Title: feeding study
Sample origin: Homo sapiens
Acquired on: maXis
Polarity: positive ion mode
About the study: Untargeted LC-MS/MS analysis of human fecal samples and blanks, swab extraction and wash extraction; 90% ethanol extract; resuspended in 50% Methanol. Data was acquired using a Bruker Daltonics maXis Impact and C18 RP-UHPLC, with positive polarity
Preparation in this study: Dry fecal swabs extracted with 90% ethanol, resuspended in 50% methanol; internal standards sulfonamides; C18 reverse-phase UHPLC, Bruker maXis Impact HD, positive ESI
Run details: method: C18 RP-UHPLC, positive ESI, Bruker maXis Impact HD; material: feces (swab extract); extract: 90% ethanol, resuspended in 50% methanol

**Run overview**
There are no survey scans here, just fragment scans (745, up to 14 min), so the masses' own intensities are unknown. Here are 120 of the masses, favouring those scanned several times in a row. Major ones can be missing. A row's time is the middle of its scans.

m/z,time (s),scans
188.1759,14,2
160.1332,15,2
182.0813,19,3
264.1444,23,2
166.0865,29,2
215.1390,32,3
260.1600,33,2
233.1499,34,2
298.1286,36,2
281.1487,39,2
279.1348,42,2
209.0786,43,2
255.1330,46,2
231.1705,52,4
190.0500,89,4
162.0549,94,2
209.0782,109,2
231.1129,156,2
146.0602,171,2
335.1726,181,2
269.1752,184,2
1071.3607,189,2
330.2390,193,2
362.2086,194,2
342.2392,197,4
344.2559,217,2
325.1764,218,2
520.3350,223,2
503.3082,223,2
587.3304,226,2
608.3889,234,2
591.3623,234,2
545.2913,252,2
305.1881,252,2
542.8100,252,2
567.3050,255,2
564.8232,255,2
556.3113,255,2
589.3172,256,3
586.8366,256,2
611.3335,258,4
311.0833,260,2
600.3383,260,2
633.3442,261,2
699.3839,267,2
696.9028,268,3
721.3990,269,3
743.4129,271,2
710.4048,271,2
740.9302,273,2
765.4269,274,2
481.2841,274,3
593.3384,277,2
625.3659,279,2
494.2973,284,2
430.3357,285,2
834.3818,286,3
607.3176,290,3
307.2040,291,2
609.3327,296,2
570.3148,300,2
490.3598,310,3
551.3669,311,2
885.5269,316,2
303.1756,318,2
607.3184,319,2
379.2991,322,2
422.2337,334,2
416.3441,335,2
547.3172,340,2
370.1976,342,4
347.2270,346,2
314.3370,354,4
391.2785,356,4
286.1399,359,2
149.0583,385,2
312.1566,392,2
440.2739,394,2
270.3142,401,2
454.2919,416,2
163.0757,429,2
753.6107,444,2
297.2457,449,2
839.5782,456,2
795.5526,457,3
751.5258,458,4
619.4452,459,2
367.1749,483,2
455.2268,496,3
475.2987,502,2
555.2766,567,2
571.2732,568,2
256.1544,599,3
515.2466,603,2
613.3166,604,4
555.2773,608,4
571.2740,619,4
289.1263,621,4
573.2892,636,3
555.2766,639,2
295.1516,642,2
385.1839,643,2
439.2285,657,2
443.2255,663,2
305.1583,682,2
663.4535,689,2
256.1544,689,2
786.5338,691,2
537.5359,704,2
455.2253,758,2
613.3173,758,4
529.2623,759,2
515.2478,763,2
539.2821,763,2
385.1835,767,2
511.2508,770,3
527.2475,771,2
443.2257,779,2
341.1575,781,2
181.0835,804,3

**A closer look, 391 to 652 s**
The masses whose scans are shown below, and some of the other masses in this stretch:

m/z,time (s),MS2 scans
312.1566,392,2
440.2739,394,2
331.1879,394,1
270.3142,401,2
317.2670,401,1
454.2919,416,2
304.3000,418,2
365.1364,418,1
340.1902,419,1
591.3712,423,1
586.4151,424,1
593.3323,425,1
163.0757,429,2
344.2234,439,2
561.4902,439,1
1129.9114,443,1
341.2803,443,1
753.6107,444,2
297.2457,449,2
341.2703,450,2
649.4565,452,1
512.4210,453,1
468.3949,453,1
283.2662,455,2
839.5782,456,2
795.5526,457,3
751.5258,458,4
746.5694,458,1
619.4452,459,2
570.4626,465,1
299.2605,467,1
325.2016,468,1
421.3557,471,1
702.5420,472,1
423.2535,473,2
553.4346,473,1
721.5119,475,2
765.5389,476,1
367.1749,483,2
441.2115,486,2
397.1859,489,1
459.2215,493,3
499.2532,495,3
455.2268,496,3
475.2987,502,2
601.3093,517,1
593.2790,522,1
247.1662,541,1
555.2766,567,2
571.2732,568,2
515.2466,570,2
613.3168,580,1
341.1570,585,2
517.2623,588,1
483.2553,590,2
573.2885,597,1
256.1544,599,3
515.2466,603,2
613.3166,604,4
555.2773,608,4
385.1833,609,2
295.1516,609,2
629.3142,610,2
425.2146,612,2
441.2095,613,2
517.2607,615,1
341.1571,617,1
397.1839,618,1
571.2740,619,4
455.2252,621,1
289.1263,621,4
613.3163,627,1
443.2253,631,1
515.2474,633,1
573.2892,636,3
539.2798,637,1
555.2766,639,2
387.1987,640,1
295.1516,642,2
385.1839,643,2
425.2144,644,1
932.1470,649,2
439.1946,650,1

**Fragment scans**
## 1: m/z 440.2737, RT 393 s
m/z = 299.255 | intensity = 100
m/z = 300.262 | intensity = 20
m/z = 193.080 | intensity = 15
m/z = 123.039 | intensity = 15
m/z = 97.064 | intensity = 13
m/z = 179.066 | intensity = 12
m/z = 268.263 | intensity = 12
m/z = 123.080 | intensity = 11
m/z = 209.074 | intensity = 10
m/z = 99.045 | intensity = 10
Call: Mass differences fit C2H8NO4P to 299.255. Low-mass fragments fit 99.045 C5H7O2+. No formula scored well. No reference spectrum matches.

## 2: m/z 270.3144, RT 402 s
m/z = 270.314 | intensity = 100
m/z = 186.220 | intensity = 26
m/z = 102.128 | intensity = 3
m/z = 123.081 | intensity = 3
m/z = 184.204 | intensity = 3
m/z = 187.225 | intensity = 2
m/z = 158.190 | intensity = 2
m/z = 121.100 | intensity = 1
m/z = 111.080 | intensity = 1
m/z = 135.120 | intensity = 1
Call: Low-mass fragments fit 158.190 C10H24N+, 102.128 C6H16N+. No formula scored well. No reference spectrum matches.

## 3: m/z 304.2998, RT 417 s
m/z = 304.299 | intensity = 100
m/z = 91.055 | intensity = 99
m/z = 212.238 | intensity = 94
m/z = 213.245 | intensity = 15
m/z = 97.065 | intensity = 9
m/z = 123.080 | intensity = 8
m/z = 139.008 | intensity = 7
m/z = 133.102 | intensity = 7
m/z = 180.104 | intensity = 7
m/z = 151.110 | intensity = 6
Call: [M]+ of C21H38N; probably Benzododecinium, CCCCCCCCCCCC[N+](C)(C)Cc1ccccc1 or a near isomer. Likely class: Benzene and substituted derivatives. This scan alone may not settle the call.
Peaks: 304.299: C21H38N+ precursor | 212.238: C14H30N+ (C7H8 lost) | 133.102: C10H13+ | 91.055: C7H7+

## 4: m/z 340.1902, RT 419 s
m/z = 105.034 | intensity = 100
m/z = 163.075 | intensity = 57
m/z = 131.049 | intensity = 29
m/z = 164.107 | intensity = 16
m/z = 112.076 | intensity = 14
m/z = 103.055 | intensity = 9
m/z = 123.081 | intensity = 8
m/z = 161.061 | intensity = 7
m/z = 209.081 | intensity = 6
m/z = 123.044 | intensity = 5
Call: Best ion formula, uncertain: C21H26NO3+. Likely class: Benzodioxoles. This scan alone may not settle the call.
Peaks: 164.107: C10H14NO+ | 163.075: C10H11O2+ | 161.061: C10H9O2+ | 131.049: C9H7O+ | 112.076: C6H10NO+ | 105.034: C7H5O+ | 103.055: C8H7+

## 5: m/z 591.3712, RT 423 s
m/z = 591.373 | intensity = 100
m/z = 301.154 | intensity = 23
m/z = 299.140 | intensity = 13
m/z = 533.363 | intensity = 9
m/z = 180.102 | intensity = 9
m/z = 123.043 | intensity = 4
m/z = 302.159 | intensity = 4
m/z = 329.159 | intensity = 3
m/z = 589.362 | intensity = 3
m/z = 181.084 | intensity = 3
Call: No formula scored well. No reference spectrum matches.

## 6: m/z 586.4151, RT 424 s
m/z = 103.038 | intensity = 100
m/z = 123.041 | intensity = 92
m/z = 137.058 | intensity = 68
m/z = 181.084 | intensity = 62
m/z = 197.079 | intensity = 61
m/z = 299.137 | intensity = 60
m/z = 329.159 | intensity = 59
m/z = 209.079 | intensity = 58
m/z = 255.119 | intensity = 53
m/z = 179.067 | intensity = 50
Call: Low-mass fragments fit 103.038 C4H7O3+. No formula scored well. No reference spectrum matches.

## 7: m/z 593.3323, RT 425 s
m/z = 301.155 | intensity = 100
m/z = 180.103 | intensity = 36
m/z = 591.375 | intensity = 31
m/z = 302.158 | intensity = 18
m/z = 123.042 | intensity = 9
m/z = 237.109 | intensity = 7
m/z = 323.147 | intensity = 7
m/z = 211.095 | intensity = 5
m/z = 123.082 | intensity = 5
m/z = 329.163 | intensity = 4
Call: C33H45N4O6+; most likely C33H44N4O6 as [M+H]+. No structure assigned. Likely class: Tetrapyrroles and derivatives. This scan alone may not settle the call.
Peaks: 329.163: C17H21N4O3+ | 301.155: C17H21N2O3+ | 237.109: C8H17N2O6+ | 180.103: C10H14NO2+

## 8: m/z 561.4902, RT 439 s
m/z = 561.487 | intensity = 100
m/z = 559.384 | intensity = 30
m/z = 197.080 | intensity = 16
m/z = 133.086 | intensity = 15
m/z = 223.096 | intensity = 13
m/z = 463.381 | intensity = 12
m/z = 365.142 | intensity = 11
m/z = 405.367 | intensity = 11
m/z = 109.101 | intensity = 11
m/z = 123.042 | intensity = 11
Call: Best ion formula, uncertain: C36H65O4+.

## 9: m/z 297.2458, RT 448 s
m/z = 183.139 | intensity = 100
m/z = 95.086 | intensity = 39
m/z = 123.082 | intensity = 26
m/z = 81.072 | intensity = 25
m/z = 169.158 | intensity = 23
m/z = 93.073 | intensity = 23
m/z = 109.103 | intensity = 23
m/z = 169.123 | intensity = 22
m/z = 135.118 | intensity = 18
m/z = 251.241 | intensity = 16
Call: Mass differences fit CH2O2 to 251.241. Low-mass fragments fit 95.086 C7H11+. No formula scored well. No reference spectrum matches.

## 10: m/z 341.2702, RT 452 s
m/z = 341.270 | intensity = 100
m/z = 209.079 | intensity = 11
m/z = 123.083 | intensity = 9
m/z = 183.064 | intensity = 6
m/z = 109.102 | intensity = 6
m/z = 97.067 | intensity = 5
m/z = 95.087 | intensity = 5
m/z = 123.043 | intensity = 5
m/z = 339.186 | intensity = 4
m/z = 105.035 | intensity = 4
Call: Best ion formula, uncertain: C20H37O4+. This scan alone may not settle the call.

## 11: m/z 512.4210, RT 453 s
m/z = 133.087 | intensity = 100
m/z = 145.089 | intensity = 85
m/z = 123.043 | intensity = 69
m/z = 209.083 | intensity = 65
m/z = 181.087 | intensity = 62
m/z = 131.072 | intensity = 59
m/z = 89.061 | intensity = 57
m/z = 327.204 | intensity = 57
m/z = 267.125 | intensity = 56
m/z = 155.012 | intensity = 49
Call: Low-mass fragments fit 89.061 C4H9O2+. No formula scored well. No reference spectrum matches.

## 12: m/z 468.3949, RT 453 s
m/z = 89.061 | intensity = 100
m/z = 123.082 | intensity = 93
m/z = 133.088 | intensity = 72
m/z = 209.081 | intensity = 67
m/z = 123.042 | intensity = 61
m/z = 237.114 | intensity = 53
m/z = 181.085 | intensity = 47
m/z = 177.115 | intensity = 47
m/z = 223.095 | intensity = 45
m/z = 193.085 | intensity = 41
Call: No formula scored well. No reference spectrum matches.

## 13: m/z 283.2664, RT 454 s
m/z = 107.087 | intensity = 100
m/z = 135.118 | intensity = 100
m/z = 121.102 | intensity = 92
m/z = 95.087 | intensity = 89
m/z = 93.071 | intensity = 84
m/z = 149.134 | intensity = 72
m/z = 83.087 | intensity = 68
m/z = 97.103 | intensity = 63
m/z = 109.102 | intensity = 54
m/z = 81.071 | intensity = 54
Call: Low-mass fragments fit 83.087 C6H11+, 81.071 C6H9+. No formula scored well. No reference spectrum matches.

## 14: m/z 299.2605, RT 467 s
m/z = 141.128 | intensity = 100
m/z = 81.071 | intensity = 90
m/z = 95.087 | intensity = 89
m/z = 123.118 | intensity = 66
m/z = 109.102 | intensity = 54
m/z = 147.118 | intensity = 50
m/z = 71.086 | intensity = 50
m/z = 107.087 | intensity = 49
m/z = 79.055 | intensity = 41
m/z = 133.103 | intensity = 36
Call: Tentatively 10-Oxooctadecanoic acid, CCCCCCCCC(=O)CCCCCCCCC(=O)O (C18H34O3, [M+H]+).
Peaks: 147.118: C11H15+ | 141.128: C9H17O+ | 123.118: C9H15+ | 109.102: C8H13+ | 107.087: C8H11+ | 95.087: C7H11+ | 81.071: C6H9+ | 79.055: C6H7+ | 71.086: C5H11+
Structure candidates for C18H34O3 [M+H]+, most likely first: 10-Oxooctadecanoic acid, CCCCCCCCC(=O)CCCCCCCCC(=O)O 0.65 | something else 0.35

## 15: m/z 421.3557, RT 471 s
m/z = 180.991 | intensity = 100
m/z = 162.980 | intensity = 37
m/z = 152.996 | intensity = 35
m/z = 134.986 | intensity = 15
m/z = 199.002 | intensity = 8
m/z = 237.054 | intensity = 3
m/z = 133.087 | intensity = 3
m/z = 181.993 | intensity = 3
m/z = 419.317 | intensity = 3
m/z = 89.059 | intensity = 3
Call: Best ion formula, uncertain: C23H49O6+. Some main peaks are unassigned, so the spectrum may be mixed.

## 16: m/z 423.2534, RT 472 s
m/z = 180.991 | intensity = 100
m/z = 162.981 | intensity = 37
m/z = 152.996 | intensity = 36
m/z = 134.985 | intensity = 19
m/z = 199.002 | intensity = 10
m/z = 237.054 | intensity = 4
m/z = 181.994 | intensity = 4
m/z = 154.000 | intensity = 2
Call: Tentatively dibutyl 2-dibutoxyphosphorylbutanedioate, CCCCOC(=O)CC(C(=O)OCCCC)P(=O)(OCCCC)OCCCC (C20H39O7P, [M+H]+). This scan alone may not settle the call.
Peaks: 180.991: C4H6O6P+ | 162.981: C4H4O5P+ | 152.996: C3H6O5P+ | 134.985: C3H4O4P+
Structure candidates for C20H39O7P [M+H]+, most likely first: dibutyl 2-dibutoxyphosphorylbutanedioate, CCCCOC(=O)CC(C(=O)OCCCC)P(=O)(OCCCC)OCCCC 0.52 | something else 0.48

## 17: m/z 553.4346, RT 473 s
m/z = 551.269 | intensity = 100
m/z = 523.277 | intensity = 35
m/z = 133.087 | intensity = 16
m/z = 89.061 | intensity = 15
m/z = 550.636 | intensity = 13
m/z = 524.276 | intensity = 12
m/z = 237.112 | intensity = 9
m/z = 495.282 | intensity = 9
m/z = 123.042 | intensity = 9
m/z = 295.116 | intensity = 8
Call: Low-mass fragments fit 133.087 C6H13O3+. No formula scored well. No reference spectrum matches.

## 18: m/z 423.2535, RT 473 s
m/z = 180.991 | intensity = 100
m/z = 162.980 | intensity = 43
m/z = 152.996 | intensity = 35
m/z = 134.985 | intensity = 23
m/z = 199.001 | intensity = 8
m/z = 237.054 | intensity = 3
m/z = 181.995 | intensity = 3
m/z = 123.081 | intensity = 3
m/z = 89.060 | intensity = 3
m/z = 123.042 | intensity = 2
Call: C20H40O7P+; most likely C20H39O7P as [M+H]+. No structure assigned. This scan alone may not settle the call.
Peaks: 199.001: C4H8O7P+ | 180.991: C4H6O6P+ | 162.980: C4H4O5P+ | 152.996: C3H6O5P+ | 134.985: C3H4O4P+
Structure candidates for C20H39O7P [M+H]+, most likely first: dibutyl 2-dibutoxyphosphorylbutanedioate, CCCCOC(=O)CC(C(=O)OCCCC)P(=O)(OCCCC)OCCCC 0.45 | something else 0.55

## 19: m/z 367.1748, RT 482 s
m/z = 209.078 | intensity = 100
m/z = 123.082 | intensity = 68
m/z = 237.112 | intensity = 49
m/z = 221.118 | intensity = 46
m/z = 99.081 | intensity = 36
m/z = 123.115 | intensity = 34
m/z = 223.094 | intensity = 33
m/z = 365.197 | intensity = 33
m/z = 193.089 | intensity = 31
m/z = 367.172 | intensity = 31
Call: Mass differences fit C6H10O4 to 221.118. Low-mass fragments fit 99.081 C6H11O+. No formula scored well. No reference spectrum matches.

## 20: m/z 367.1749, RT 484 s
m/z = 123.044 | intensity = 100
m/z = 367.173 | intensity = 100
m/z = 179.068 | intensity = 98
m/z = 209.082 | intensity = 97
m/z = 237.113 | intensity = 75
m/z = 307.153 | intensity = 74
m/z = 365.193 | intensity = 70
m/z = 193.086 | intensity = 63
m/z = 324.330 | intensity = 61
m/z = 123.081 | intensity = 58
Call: Best ion formula, uncertain: C17H28NaO7+. The call may need more than this one scan.
Peaks: 367.173: C17H28NaO7+ precursor | 307.153: C15H24NaO5+ (C2H4O2 lost) | 237.113: C13H17O4+ | 209.082: C11H13O4+ | 179.068: C8H12NaO3+

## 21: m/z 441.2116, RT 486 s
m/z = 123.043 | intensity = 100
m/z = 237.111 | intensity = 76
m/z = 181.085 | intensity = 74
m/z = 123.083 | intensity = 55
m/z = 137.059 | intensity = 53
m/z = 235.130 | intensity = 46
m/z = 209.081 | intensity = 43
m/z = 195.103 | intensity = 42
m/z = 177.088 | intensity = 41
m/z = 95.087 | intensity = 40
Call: C20H34NaO9+; most likely C20H34O9 as [M+Na]+. No structure assigned. This scan alone may not settle the call.
Peaks: 237.111: C11H18NaO4+ | 235.130: C12H20NaO3+ | 209.081: C11H13O4+ | 195.103: C11H15O3+ | 181.085: C8H14NaO3+ | 95.087: C7H11+

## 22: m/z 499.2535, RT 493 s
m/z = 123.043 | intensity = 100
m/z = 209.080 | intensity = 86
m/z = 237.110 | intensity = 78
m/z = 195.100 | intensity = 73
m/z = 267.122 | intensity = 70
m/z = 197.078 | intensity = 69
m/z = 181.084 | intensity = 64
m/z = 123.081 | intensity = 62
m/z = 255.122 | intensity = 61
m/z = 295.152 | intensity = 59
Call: No formula scored well. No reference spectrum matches.

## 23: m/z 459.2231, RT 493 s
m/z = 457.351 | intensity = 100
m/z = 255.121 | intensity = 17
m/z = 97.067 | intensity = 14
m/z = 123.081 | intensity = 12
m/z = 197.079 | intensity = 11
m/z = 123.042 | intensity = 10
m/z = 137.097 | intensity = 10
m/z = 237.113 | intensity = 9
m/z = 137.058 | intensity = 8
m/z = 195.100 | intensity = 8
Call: No formula scored well. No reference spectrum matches.

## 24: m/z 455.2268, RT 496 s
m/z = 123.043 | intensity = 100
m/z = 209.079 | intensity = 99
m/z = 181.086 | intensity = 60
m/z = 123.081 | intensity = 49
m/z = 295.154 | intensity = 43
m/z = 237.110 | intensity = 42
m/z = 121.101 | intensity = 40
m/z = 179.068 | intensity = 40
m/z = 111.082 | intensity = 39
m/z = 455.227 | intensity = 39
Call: C21H36NaO9+; most likely C21H36O9 as [M+Na]+. No structure assigned. This scan alone may not settle the call.
Peaks: 237.110: C11H18NaO4+ | 209.079: C9H14NaO4+ | 181.086: C10H13O3+ | 179.068: C8H12NaO3+ | 121.101: C9H13+ | 111.082: C7H11O+

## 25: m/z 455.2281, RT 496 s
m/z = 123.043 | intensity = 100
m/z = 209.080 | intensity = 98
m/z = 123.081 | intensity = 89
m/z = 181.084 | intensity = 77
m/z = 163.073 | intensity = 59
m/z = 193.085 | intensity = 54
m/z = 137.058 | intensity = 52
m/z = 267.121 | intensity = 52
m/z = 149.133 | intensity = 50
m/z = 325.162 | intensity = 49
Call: C21H36NaO9+; most likely C21H36O9 as [M+Na]+. No structure assigned. This scan alone may not settle the call.
Peaks: 325.162: C15H26NaO6+ | 267.121: C12H20NaO5+ | 209.080: C9H14NaO4+ | 193.085: C9H14NaO3+ | 181.084: C8H14NaO3+ | 163.073: C8H12NaO2+ | 149.133: C11H17+

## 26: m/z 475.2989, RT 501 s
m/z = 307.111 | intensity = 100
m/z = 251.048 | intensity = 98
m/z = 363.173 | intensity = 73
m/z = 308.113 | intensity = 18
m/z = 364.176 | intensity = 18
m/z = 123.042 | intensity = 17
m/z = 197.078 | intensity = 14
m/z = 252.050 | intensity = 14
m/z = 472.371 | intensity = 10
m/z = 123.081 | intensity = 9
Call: C28H44O4P+; most likely C28H43O4P as [M+H]+. No structure assigned. This scan alone may not settle the call.
Peaks: 363.173: C20H28O4P+ | 307.111: C16H20O4P+ | 251.048: C12H12O4P+
Structure candidates for C28H43O4P [M+H]+, most likely first: bis(2,4-ditert-butylphenyl) hydrogen phosphate, CC(C)(C)c1ccc(OP(=O)(O)Oc2ccc(C(C)(C)C)cc2C(C)(C)C)c(C(C)(C)C)c1 0.36 | bis(2,6-ditert-butylphenyl) hydrogen phosphate, CC(C)(C)c1cccc(C(C)(C)C)c1OP(=O)(O)Oc1c(C(C)(C)C)cccc1C(C)(C)C 0.05 | bis(4-tert-butylphenyl) 2-ethylhexyl phosphate, CCCCC(CC)COP(=O)(Oc1ccc(C(C)(C)C)cc1)Oc1ccc(C(C)(C)C)cc1 0.03 | CC(C)(C)CC(C)(C)c1ccc(OP(=O)(O)Oc2ccc(C(C)(C)CC(C)(C)C)cc2)cc1 0.03 | something else 0.53

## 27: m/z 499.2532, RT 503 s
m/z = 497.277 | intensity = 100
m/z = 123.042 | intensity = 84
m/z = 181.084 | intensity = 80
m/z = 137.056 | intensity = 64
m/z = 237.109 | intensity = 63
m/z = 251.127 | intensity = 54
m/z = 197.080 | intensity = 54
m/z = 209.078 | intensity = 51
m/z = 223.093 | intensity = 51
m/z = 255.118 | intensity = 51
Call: No formula scored well. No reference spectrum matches.

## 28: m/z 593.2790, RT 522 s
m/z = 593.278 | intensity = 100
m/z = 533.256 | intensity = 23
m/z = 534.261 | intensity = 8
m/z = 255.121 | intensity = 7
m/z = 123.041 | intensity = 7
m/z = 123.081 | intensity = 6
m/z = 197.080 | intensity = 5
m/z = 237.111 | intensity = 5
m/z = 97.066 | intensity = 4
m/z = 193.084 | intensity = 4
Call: Low-mass fragments fit 97.066 C6H9O+. No formula scored well. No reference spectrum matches.

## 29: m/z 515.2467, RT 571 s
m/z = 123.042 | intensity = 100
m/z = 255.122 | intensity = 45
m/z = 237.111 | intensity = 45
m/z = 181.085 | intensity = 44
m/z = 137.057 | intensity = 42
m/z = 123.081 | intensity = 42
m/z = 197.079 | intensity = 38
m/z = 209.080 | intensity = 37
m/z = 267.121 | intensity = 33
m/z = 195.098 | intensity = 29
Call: Best ion formula, uncertain: C21H35N6O9+. The call may need more than this one scan.
Peaks: 255.122: C9H15N6O3+ | 209.080: C7H9N6O2+ | 197.079: C6H9N6O2+ | 195.098: C6H15N2O5+ | 181.085: C6H9N6O+

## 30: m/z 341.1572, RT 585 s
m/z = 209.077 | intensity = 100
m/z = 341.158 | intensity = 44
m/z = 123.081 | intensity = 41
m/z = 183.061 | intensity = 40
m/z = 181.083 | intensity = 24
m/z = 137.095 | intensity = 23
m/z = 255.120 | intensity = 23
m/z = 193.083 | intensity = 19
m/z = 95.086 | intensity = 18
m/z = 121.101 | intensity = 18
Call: Best ion formula, uncertain: C17H25O7+. This scan alone may not settle the call.

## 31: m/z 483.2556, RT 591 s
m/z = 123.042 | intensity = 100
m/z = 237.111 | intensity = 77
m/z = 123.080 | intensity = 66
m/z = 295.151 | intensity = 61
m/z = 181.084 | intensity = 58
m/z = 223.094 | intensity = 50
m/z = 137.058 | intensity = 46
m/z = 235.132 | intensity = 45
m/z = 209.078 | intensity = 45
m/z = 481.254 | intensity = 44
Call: No formula scored well. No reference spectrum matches.

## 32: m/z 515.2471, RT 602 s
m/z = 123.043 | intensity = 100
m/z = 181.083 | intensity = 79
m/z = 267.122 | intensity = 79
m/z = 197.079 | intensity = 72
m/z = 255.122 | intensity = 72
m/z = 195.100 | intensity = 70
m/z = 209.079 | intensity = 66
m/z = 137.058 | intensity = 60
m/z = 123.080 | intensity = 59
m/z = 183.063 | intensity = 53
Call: Best ion formula, uncertain: C21H35N6O9+. The call may need more than this one scan.
Peaks: 267.122: C10H15N6O3+ | 255.122: C9H15N6O3+ | 195.100: C7H11N6O+

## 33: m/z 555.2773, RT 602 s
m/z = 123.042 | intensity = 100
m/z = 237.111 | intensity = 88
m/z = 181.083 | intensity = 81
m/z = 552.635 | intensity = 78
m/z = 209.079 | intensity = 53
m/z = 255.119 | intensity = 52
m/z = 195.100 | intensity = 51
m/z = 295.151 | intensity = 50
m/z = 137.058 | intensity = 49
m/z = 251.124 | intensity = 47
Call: No formula scored well. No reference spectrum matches.

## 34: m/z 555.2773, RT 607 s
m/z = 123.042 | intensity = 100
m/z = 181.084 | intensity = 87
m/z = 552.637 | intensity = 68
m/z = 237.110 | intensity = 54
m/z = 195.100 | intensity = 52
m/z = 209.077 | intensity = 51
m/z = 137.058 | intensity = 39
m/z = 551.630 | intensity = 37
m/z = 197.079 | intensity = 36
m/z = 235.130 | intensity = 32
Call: No formula scored well. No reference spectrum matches.

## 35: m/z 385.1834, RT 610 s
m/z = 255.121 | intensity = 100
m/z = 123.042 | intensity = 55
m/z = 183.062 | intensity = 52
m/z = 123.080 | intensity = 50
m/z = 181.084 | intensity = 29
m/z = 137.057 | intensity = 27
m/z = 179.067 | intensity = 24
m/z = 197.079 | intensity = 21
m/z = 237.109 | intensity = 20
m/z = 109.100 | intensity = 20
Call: No formula scored well. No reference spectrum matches.

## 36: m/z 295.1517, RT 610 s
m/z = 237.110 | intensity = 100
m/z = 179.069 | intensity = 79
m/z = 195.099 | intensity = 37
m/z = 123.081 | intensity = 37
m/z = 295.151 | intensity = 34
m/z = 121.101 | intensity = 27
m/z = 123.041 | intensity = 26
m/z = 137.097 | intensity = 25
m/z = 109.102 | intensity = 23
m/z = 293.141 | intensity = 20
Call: Best ion formula, uncertain: C14H24NaO5+. This scan alone may not settle the call.
Peaks: 295.151: C14H24NaO5+ precursor | 237.110: C11H18NaO4+ (C3H6O lost) | 195.099: C9H16NaO3+ | 179.069: C8H12NaO3+ | 137.097: C9H13O+ | 121.101: C9H13+ | 109.102: C8H13+

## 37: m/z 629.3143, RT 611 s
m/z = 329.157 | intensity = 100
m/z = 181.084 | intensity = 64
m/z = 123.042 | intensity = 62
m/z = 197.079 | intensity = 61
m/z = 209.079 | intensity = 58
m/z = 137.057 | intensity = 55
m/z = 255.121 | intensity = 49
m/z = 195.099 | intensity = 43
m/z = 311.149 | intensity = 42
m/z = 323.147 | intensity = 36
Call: Formula candidates: C29H50NaO13+ 0.10. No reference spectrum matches.

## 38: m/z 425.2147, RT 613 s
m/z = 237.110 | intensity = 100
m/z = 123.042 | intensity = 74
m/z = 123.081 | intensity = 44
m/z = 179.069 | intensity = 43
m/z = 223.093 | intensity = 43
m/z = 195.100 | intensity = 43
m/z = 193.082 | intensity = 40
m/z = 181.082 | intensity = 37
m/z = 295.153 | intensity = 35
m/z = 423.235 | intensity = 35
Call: C20H34NaO8+; most likely C20H34O8 as [M+Na]+. No structure assigned. This scan alone may not settle the call.
Peaks: 295.153: C14H24NaO5+ | 237.110: C11H18NaO4+ | 195.100: C9H16NaO3+ | 179.069: C8H12NaO3+

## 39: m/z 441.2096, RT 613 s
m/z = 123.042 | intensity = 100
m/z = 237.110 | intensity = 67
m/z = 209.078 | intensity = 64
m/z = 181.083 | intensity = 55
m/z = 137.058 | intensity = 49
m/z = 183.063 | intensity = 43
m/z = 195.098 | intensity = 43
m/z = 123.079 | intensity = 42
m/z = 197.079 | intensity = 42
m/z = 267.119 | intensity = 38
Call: Best ion formula, uncertain: C20H34NaO9+. This scan alone may not settle the call.
Peaks: 237.110: C11H18NaO4+ | 209.078: C9H14NaO4+ | 197.079: C8H14NaO4+ | 183.063: C7H12NaO4+ | 181.083: C8H14NaO3+

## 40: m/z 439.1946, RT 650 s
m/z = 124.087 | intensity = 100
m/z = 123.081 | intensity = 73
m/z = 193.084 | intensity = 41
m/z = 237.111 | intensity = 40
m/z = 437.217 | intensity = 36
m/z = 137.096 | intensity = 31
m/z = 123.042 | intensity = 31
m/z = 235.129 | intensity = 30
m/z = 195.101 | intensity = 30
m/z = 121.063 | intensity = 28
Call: Low-mass fragments fit 124.087 C6H10N3+. Formula candidates: C20H32NaO9+ 0.12. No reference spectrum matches.

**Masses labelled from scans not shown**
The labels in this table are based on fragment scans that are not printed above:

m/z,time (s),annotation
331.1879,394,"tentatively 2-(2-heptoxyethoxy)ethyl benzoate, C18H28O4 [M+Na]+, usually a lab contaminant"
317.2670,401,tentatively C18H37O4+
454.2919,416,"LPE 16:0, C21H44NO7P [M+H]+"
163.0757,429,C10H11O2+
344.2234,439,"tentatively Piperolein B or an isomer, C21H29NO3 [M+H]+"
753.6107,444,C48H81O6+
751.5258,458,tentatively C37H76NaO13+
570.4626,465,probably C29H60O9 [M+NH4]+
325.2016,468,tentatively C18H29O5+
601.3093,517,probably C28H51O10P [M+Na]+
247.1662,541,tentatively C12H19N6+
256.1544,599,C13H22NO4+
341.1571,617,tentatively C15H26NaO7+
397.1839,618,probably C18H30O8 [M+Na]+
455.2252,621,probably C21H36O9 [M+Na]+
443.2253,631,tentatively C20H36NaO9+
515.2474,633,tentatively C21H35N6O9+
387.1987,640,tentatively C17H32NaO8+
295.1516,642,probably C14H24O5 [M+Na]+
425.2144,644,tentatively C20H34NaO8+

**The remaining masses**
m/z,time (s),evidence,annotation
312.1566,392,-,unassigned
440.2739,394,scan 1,unassigned
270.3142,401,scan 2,unassigned
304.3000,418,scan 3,"likely Benzododecinium or an isomer, C21H38N [M]+, usually a lab contaminant"
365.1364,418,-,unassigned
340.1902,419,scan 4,tentatively C21H26NO3+
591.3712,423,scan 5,unassigned
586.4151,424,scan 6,unassigned
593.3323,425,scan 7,probably C33H44N4O6 [M+H]+
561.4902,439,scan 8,tentatively C36H65O4+
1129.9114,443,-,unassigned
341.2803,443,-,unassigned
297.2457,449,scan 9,unassigned
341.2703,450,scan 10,tentatively C20H37O4+
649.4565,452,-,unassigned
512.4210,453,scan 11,unassigned
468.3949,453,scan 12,unassigned
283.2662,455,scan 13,unassigned
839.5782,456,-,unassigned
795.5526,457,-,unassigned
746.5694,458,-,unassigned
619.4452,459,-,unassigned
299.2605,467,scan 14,"tentatively 10-Oxooctadecanoic acid, C18H34O3 [M+H]+"
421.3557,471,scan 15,tentatively C23H49O6+ (the spectrum may be mixed)
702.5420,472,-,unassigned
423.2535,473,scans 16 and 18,"tentatively dibutyl 2-dibutoxyphosphorylbutanedioate, C20H39O7P [M+H]+, usually a lab contaminant"
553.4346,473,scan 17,unassigned
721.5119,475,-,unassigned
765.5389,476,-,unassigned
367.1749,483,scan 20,tentatively C17H28NaO7+
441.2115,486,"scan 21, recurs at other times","probably C20H34O9 [M+Na]+ (perhaps background, or a peak's tail)"
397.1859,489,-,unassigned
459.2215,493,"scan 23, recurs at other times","unassigned (perhaps background, or a peak's tail)"
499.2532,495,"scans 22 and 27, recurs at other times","unassigned (perhaps background, or a peak's tail)"
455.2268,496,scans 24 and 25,probably C21H36O9 [M+Na]+
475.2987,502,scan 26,probably C28H43O4P [M+H]+
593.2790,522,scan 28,unassigned
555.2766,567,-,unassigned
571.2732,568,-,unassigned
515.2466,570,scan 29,tentatively C21H35N6O9+
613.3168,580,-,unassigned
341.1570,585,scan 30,tentatively C17H25O7+
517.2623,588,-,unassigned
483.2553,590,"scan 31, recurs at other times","unassigned (perhaps background, or a peak's tail)"
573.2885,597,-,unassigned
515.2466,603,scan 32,tentatively C21H35N6O9+
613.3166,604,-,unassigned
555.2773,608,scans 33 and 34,unassigned
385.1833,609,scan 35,unassigned
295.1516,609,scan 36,tentatively C14H24NaO5+
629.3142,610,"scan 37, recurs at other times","unassigned (perhaps background, or a peak's tail)"
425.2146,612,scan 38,probably C20H34O8 [M+Na]+
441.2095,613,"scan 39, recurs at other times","tentatively C20H34NaO9+ (perhaps background, or a peak's tail)"
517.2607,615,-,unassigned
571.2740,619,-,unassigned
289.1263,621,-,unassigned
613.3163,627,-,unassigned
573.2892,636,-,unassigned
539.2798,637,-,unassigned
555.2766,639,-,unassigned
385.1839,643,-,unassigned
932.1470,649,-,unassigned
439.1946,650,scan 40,unassigned